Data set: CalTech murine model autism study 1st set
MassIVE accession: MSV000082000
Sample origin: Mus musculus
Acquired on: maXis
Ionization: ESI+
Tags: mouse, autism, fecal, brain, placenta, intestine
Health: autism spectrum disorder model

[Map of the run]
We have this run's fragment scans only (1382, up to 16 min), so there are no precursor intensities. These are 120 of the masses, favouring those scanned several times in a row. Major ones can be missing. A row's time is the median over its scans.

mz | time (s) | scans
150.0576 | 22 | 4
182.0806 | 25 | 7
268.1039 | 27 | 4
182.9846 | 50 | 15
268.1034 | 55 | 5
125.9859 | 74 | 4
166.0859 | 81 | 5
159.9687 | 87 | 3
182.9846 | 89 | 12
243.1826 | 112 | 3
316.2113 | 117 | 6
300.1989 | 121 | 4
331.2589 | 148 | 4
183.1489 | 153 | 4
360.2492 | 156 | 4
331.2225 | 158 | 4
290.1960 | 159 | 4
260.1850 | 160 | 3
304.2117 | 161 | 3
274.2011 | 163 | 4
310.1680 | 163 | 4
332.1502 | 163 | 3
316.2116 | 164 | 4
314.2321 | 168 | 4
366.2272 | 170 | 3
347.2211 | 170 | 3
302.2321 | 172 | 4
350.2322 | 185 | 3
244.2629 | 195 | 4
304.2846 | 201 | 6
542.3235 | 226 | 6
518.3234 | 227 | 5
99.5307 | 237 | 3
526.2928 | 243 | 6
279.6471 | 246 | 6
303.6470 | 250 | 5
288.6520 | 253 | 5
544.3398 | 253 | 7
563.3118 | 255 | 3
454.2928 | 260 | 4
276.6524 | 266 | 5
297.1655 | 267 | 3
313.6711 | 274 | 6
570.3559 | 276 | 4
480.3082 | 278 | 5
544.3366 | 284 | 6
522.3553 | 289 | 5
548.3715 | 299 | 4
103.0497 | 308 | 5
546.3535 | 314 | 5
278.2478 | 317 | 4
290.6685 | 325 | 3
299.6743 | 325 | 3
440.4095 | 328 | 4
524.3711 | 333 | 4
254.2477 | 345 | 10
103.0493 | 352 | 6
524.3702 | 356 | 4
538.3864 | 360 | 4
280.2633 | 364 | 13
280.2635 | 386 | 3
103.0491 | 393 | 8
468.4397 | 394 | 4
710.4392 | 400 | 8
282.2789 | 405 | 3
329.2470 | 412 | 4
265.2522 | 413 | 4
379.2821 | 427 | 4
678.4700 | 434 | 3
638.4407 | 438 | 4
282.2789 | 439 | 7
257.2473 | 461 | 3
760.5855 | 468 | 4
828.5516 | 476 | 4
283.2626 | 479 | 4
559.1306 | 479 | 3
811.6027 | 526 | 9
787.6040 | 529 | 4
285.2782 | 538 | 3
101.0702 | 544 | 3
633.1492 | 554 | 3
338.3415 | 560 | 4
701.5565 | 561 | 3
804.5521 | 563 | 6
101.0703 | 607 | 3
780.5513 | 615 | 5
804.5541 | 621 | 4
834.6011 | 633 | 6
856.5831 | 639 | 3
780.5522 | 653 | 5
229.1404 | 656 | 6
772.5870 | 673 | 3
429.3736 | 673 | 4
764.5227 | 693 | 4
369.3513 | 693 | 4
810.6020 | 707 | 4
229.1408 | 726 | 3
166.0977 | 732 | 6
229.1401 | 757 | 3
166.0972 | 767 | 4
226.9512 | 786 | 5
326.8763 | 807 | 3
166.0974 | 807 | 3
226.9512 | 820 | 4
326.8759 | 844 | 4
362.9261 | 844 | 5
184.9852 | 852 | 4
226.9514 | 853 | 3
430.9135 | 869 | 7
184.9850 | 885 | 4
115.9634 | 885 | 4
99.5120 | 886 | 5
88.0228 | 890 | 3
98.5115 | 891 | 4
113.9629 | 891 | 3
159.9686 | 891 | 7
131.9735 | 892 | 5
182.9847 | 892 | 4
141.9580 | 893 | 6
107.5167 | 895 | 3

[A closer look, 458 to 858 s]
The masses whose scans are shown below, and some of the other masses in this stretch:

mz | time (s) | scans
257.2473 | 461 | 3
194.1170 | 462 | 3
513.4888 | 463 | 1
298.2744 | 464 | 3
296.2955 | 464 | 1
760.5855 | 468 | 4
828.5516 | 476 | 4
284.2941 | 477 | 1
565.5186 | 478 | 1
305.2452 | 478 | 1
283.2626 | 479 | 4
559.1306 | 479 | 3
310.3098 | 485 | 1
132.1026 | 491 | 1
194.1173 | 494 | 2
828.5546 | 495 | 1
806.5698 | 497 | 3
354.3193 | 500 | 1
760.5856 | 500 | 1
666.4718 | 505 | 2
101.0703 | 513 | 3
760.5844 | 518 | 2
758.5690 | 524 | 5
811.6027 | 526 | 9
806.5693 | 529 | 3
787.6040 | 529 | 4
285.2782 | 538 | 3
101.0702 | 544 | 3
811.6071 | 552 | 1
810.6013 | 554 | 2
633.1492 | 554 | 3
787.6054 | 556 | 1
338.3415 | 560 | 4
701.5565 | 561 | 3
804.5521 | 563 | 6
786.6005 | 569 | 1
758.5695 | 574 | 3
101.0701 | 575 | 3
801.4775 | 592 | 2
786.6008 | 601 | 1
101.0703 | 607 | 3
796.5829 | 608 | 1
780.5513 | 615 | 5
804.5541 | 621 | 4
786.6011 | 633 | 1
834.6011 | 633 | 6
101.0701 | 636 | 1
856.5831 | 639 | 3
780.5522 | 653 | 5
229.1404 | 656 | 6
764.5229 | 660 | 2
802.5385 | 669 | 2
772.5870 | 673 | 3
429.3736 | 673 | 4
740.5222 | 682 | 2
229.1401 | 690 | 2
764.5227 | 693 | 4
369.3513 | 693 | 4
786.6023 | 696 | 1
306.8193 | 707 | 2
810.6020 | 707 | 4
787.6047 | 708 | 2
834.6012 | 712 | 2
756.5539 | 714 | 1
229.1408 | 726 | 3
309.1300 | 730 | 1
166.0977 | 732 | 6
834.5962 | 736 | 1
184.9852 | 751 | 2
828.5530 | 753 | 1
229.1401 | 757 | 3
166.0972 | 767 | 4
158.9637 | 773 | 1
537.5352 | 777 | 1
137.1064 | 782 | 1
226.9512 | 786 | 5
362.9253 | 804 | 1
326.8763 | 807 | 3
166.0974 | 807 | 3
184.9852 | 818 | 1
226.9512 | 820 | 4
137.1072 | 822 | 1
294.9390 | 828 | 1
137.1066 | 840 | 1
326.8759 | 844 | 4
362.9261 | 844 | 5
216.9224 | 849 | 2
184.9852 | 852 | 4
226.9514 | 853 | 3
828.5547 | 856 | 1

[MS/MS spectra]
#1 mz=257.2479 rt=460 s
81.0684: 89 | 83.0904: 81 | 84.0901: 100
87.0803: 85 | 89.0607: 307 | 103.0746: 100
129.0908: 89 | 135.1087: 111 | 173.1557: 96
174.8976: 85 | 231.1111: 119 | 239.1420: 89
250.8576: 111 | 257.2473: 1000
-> Ion C16H33O2+, likely [M+H]+ of C16H32O2; structure open.

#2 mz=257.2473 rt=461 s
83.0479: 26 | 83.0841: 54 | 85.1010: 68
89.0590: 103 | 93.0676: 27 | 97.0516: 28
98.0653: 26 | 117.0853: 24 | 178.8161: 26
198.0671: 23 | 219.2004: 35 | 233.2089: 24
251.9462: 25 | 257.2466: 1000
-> Ion C16H33O2+, likely [M+H]+ of C16H32O2; structure open.

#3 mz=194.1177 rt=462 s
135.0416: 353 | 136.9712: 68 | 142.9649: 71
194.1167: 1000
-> The ion is C11H16NO2+.

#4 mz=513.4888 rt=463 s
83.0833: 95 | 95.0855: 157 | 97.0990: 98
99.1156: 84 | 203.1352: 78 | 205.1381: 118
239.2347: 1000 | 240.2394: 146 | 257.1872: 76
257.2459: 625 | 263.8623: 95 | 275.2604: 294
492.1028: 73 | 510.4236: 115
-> Comes out with scan 1, and together they fit one molecule, C16H32O2, as [M+H]+ there and [2M+H]+ here. That would make the ion C32H65O4+.
Fragment ions: 257.2459 C16H33O2+; 239.2347 C16H31O+; 99.1156 C7H15+; 95.0855 C7H11+

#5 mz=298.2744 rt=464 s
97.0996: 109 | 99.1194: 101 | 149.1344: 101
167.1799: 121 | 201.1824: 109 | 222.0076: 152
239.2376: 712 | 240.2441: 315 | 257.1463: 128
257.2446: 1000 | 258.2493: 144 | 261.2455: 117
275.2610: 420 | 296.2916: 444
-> The ion is C18H36NO2+.
Fragment ions: 261.2455 C18H31N+•; 257.2446 C16H33O2+ loss of C2H3N; 239.2376 C16H31O+ loss of C2H5NO; 167.1799 C12H23+ loss of C6H13NO2; 97.0996 C7H13+

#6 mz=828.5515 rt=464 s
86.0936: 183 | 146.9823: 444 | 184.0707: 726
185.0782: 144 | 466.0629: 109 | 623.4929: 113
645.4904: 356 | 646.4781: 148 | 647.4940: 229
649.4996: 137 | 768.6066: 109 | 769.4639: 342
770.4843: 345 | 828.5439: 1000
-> Tentative composition C46H80NNaO8P+.
Fragment ions: 828.5439 precursor; 770.4843 C43H72NaO8P+•; 185.0782 C7H14NaO4+; 146.9823 C2H5NaO4P+

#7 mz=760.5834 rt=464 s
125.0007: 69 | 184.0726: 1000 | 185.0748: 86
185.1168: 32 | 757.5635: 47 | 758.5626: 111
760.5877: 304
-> phosphatidylcholine; PC 34:1; C42H82NO8P; [M+H]+.
Fragment ions: 760.5877 precursor; 184.0726 C5H15NO4P+

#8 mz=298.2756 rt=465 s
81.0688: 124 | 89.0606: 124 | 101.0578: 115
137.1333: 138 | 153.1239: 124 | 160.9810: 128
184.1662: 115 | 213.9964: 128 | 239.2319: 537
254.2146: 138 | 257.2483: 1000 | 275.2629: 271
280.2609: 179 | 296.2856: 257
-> The ion is C18H36NO2+. This scan alone may not settle the call. Some main peaks are unassigned, so the spectrum may be mixed.

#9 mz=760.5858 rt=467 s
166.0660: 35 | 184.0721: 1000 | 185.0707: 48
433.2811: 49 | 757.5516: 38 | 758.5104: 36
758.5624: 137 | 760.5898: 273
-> Lipid: PC 34:1 (C42H82NO8P, [M+H]+).
Fragment ions: 760.5898 precursor; 184.0721 C5H15NO4P+

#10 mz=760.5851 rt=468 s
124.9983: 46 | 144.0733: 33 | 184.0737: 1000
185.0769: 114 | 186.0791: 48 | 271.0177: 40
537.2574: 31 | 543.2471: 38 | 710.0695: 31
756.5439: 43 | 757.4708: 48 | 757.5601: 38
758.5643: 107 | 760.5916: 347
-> PC 34:1, C42H82NO8P, [M+H]+; phosphatidylcholine by its class-specific fragments.
Fragment ions: 124.9983 C2H6O4P+

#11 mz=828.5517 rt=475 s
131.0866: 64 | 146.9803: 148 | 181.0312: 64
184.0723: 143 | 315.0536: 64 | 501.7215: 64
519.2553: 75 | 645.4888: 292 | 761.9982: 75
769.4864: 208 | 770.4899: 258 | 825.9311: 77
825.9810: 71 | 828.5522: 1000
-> Tentatively the lipid PC O-38:7;O (C46H80NO8P, [M+Na]+).

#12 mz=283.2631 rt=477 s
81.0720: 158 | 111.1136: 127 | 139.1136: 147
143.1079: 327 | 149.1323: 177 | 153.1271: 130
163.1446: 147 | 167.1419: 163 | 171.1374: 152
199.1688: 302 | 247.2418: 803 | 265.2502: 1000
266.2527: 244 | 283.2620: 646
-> The ion is C18H35O2+. Class: Fatty Acyls.
Fragment ions: 283.2620 precursor; 265.2502 C18H33O+ loss of H2O; 247.2418 C18H31+ loss of 2 H2O; 199.1688 C12H23O2+ loss of C6H12; 171.1374 C10H19O2+ loss of C8H16; 167.1419 C11H19O+ loss of C7H16O; 153.1271 C10H17O+ loss of C8H18O; 149.1323 C11H17+

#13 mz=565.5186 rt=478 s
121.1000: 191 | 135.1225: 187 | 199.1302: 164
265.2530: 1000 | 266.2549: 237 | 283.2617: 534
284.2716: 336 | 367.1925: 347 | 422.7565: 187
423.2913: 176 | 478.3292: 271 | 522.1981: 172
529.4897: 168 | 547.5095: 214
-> The ion is C36H69O4+.

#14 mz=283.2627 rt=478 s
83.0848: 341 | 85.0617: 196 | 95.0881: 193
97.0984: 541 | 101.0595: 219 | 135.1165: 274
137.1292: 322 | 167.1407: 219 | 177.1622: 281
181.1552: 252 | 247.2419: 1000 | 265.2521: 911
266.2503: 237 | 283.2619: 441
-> The ion is C18H35O2+. Some main peaks are unassigned, so the spectrum may be mixed.

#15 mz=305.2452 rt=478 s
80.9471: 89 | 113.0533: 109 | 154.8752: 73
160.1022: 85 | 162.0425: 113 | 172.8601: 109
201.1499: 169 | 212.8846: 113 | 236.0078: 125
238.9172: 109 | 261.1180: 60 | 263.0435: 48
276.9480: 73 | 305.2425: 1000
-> The ion is C18H34NaO2+. This ion alone may not settle the call.

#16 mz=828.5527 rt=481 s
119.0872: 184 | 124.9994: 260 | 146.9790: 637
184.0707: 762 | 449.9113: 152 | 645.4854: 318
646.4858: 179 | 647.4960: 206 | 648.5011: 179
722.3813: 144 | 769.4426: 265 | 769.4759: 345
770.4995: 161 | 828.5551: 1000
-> Tentative composition C46H80NNaO8P+. This scan alone may not settle the call.

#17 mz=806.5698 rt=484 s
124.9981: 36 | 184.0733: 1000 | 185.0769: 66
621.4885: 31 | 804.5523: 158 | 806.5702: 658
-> Lipid: PC 38:6 (C46H80NO8P, [M+H]+).
Fragment ions: 806.5702 precursor; 184.0733 C5H15NO4P+

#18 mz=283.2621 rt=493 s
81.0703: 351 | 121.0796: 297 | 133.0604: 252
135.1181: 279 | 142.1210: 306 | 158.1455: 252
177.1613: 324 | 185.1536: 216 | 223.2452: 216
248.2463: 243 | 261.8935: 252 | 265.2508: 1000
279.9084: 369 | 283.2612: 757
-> Probably FA 18:1, C18H34O2, as [M+H]+. Some main peaks are unassigned, so the spectrum may be mixed.

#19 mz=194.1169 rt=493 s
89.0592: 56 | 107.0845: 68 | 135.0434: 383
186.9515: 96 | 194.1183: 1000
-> The ion is C11H16NO2+.
Fragment ions: 194.1183 precursor; 135.0434 C8H7O2+ loss of C3H9N; 107.0845 C8H11+ loss of C3H5NO2

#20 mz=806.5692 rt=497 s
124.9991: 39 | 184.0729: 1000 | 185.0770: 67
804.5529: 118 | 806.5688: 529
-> Fragments are those of a phosphatidylcholine. Mass fits PC 38:6, C46H80NO8P, as [M+H]+. Only the total of carbons and double bonds is known.
Fragment ions: 806.5688 precursor; 184.0729 C5H15NO4P+

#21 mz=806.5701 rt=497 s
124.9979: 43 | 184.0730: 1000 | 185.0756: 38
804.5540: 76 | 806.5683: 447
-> PC 38:6, C46H80NO8P, [M+H]+; phosphatidylcholine by its class-specific fragments.
Fragment ions: 806.5683 precursor; 184.0730 C5H15NO4P+

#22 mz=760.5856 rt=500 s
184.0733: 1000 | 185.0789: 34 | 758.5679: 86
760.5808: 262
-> Lipid: PC 34:1 (C42H82NO8P, [M+H]+).
Fragment ions: 760.5808 precursor; 184.0733 C5H15NO4P+

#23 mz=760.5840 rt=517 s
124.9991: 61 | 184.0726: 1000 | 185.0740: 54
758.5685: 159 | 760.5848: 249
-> PC 34:1, C42H82NO8P, [M+H]+; phosphatidylcholine by its class-specific fragments.
Fragment ions: 760.5848 precursor; 184.0726 C5H15NO4P+; 124.9991 C2H6O4P+

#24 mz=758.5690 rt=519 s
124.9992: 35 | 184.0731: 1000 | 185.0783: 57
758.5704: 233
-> Level 3: PC 34:2 | C42H80NO8P | [M+H]+.
Fragment ions: 758.5704 precursor; 184.0731 C5H15NO4P+

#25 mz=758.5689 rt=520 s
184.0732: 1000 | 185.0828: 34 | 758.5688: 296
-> Level 3: PC 34:2 | C42H80NO8P | [M+H]+.
Fragment ions: 758.5688 precursor; 184.0732 C5H15NO4P+

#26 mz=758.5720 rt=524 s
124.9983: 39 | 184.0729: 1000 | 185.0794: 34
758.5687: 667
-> Lipid: PC 34:2 (C42H80NO8P, [M+H]+).
Fragment ions: 758.5687 precursor; 184.0729 C5H15NO4P+

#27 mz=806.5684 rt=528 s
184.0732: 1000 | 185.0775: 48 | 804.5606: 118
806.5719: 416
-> PC 38:6, C46H80NO8P, [M+H]+; phosphatidylcholine by its class-specific fragments.
Fragment ions: 806.5719 precursor; 184.0732 C5H15NO4P+

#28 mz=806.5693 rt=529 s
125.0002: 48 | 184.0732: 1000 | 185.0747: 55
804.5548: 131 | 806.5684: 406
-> Ion C46H81NO8P+, likely [M+H]+ of C46H80NO8P; structure open. Class: Glycerophospholipids.
Fragment ions: 806.5684 precursor; 184.0732 C5H15NO4P+; 125.0002 C2H6O4P+

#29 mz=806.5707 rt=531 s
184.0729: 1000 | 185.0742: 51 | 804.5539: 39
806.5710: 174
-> Ion C46H81NO8P+, likely [M+H]+ of C46H80NO8P; structure open.
Fragment ions: 806.5710 precursor; 184.0729 C5H15NO4P+

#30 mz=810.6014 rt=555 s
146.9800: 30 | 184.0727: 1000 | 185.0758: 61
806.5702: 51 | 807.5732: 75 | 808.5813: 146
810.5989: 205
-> Ion C46H85NO8P+, likely [M+H]+ of C46H84NO8P; structure open.
Fragment ions: 810.5989 precursor; 184.0727 C5H15NO4P+

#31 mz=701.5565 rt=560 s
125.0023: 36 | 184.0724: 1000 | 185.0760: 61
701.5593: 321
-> Level 3: SM 34:2;O2 | C39H77N2O6P | [M+H]+.
Fragment ions: 701.5593 precursor; 184.0724 C5H15NO4P+

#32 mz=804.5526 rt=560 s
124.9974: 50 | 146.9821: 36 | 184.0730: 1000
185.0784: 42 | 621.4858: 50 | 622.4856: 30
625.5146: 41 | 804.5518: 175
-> [M+H]+ of PC 38:7, C46H78NO8P.
Fragment ions: 804.5518 precursor; 184.0730 C5H15NO4P+

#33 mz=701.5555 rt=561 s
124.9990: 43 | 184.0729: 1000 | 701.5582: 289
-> SM 34:2;O2, C39H77N2O6P, [M+H]+; sphingomyelin by its class-specific fragments. Sum composition; the individual chains are not resolved.
Fragment ions: 701.5582 precursor; 184.0729 C5H15NO4P+; 124.9990 C2H6O4P+

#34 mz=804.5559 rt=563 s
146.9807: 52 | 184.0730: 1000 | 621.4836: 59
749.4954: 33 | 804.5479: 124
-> [M+H]+ of PC 38:7, C46H78NO8P.
Fragment ions: 804.5479 precursor; 184.0730 C5H15NO4P+

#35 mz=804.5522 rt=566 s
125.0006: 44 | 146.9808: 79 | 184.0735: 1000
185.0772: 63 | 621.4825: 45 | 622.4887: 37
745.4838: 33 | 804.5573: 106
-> [M+H]+ of PC 38:7, C46H78NO8P.
Fragment ions: 804.5573 precursor; 184.0735 C5H15NO4P+

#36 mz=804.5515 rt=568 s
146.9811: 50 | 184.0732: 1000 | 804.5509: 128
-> [M+H]+ of PC 38:7, C46H78NO8P.
Fragment ions: 804.5509 precursor; 184.0732 C5H15NO4P+

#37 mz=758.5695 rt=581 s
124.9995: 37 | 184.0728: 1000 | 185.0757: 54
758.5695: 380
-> phosphatidylcholine; PC 34:2; C42H80NO8P; [M+H]+. Sum composition; the individual chains are not resolved.
Fragment ions: 758.5695 precursor; 184.0728 C5H15NO4P+

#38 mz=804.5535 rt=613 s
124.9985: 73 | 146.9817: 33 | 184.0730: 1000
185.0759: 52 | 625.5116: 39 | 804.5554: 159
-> [M+H]+ of PC 38:7, C46H78NO8P.
Fragment ions: 804.5554 precursor; 184.0730 C5H15NO4P+; 124.9985 C2H6O4P+

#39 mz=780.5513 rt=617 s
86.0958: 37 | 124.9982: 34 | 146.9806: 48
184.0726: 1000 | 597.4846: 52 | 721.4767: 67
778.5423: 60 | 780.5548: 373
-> The ion is C42H80NNaO8P+. Class: Glycerophospholipids. This ion alone may not settle the call.
Fragment ions: 780.5548 precursor; 721.4767 C39H71NaO8P+ loss of C3H9N; 146.9806 C2H5NaO4P+

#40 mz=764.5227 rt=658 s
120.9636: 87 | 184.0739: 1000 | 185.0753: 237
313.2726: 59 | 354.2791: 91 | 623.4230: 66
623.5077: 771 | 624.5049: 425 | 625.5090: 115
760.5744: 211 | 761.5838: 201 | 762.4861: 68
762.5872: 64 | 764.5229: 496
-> The ion is C43H75NO8P+.

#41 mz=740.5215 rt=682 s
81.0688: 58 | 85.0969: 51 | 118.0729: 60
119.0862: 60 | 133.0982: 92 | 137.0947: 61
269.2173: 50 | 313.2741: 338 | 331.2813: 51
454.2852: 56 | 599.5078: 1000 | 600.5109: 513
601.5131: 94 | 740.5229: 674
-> The ion is C41H75NO8P+.

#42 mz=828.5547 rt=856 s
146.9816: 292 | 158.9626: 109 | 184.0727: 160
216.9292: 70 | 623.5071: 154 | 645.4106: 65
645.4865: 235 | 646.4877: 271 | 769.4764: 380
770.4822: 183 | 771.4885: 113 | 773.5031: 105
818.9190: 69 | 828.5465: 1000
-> Tentatively the lipid PC 38:6 (C46H80NO8P, [M+Na]+). This scan alone may not settle the call.
Fragment ions: 828.5465 precursor; 771.4885 C43H73NaO8P+ loss of C3H7N; 769.4764 C43H71NaO8P+ loss of C3H9N; 146.9816 C2H5NaO4P+

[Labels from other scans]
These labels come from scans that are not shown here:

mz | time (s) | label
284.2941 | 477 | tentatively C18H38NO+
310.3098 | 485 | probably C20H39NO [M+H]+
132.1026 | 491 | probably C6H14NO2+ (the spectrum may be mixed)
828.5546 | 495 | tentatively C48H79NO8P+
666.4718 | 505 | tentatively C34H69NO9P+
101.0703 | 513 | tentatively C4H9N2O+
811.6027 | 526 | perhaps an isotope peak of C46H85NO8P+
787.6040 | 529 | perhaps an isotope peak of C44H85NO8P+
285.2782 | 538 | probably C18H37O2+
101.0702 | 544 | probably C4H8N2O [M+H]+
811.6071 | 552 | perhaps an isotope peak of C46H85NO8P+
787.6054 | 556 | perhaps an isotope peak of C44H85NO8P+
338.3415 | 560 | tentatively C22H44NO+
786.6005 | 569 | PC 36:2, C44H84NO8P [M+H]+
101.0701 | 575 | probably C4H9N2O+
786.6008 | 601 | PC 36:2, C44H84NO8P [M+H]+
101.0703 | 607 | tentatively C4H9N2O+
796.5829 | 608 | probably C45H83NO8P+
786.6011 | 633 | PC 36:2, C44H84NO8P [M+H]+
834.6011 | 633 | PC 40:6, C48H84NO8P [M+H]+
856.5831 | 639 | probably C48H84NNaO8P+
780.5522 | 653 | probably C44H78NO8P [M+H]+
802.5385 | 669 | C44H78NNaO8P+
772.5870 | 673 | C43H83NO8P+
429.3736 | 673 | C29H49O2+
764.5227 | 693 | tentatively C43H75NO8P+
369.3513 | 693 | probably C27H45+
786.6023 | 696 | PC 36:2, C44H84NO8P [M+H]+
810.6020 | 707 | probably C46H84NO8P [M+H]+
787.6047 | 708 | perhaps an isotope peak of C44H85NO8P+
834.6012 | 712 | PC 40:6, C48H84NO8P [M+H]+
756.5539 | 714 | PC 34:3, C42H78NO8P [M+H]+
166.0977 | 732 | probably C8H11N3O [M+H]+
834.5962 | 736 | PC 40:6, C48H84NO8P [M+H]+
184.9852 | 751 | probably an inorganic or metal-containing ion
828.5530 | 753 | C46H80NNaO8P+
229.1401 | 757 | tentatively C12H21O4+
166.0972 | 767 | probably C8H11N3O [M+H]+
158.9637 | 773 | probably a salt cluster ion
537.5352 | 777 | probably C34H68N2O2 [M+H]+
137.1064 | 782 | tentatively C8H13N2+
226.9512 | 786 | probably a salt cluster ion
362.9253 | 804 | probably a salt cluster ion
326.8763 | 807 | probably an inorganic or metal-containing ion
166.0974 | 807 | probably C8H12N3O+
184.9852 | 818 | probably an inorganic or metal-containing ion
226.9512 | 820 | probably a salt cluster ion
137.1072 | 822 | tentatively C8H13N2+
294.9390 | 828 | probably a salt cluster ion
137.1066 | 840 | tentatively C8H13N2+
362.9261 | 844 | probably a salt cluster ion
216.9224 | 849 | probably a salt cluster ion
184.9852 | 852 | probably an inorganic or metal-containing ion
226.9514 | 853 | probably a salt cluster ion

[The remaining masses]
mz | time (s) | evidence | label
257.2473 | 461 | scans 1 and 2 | probably C16H32O2 [M+H]+
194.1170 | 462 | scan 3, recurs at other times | probably C11H16NO2+ (perhaps background, or a peak's tail)
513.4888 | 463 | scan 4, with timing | probably [2M+H]+ of the molecule that gives 257.2473 (C16H32O2)
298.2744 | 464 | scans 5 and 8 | C18H36NO2+
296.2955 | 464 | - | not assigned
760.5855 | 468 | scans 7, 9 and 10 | PC 34:1, C42H82NO8P [M+H]+
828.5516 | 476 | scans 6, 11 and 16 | tentatively PC O-38:7;O, C46H80NO8P [M+Na]+
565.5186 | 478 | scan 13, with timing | probably [2M+H]+ of the molecule that gives 283.2626 (likely FA 18:1)
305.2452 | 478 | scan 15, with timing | probably [M+Na]+ of the molecule that gives 283.2626 (likely FA 18:1)
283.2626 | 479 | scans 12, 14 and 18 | likely FA 18:1, C18H34O2 [M+H]+ (the spectrum may be mixed)
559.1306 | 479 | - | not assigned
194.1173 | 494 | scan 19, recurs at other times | C11H16NO2+ (perhaps background, or a peak's tail)
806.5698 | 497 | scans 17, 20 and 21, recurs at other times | PC 38:6, C46H80NO8P [M+H]+ (perhaps background, or a peak's tail)
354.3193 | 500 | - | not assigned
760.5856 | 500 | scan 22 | PC 34:1, C42H82NO8P [M+H]+
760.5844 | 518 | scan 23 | PC 34:1, C42H82NO8P [M+H]+
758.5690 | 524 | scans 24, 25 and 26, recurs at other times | PC 34:2, C42H80NO8P [M+H]+ (perhaps background, or a peak's tail)
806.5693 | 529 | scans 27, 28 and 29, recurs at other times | PC 38:6, C46H80NO8P [M+H]+ (perhaps background, or a peak's tail)
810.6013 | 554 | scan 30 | probably C46H84NO8P [M+H]+
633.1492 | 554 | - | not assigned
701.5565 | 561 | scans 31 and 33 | SM 34:2;O2, C39H77N2O6P [M+H]+
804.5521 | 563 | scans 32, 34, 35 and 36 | PC 38:7, C46H78NO8P [M+H]+
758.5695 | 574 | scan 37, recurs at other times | PC 34:2, C42H80NO8P [M+H]+ (perhaps background, or a peak's tail)
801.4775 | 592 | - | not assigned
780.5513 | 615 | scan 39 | probably C42H80NNaO8P+
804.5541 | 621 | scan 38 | PC 38:7, C46H78NO8P [M+H]+
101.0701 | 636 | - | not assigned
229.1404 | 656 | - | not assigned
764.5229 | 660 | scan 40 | probably C43H75NO8P+
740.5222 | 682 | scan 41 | probably C41H75NO8P+
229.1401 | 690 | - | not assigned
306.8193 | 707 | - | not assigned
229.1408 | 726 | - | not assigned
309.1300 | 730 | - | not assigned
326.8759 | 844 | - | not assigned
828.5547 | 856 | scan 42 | tentatively PC 38:6, C46H80NO8P [M+Na]+

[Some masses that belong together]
- At 461 s, 2 masses probably come from one molecule, C16H32O2: 257.2473 [M+H]+ and 513.4888 [2M+H]+.
- At 479 s, 3 masses probably come from one molecule, likely FA 18:1 (C18H34O2): 283.2626 [M+H]+, 305.2452 [M+Na]+ and 565.5186 [2M+H]+.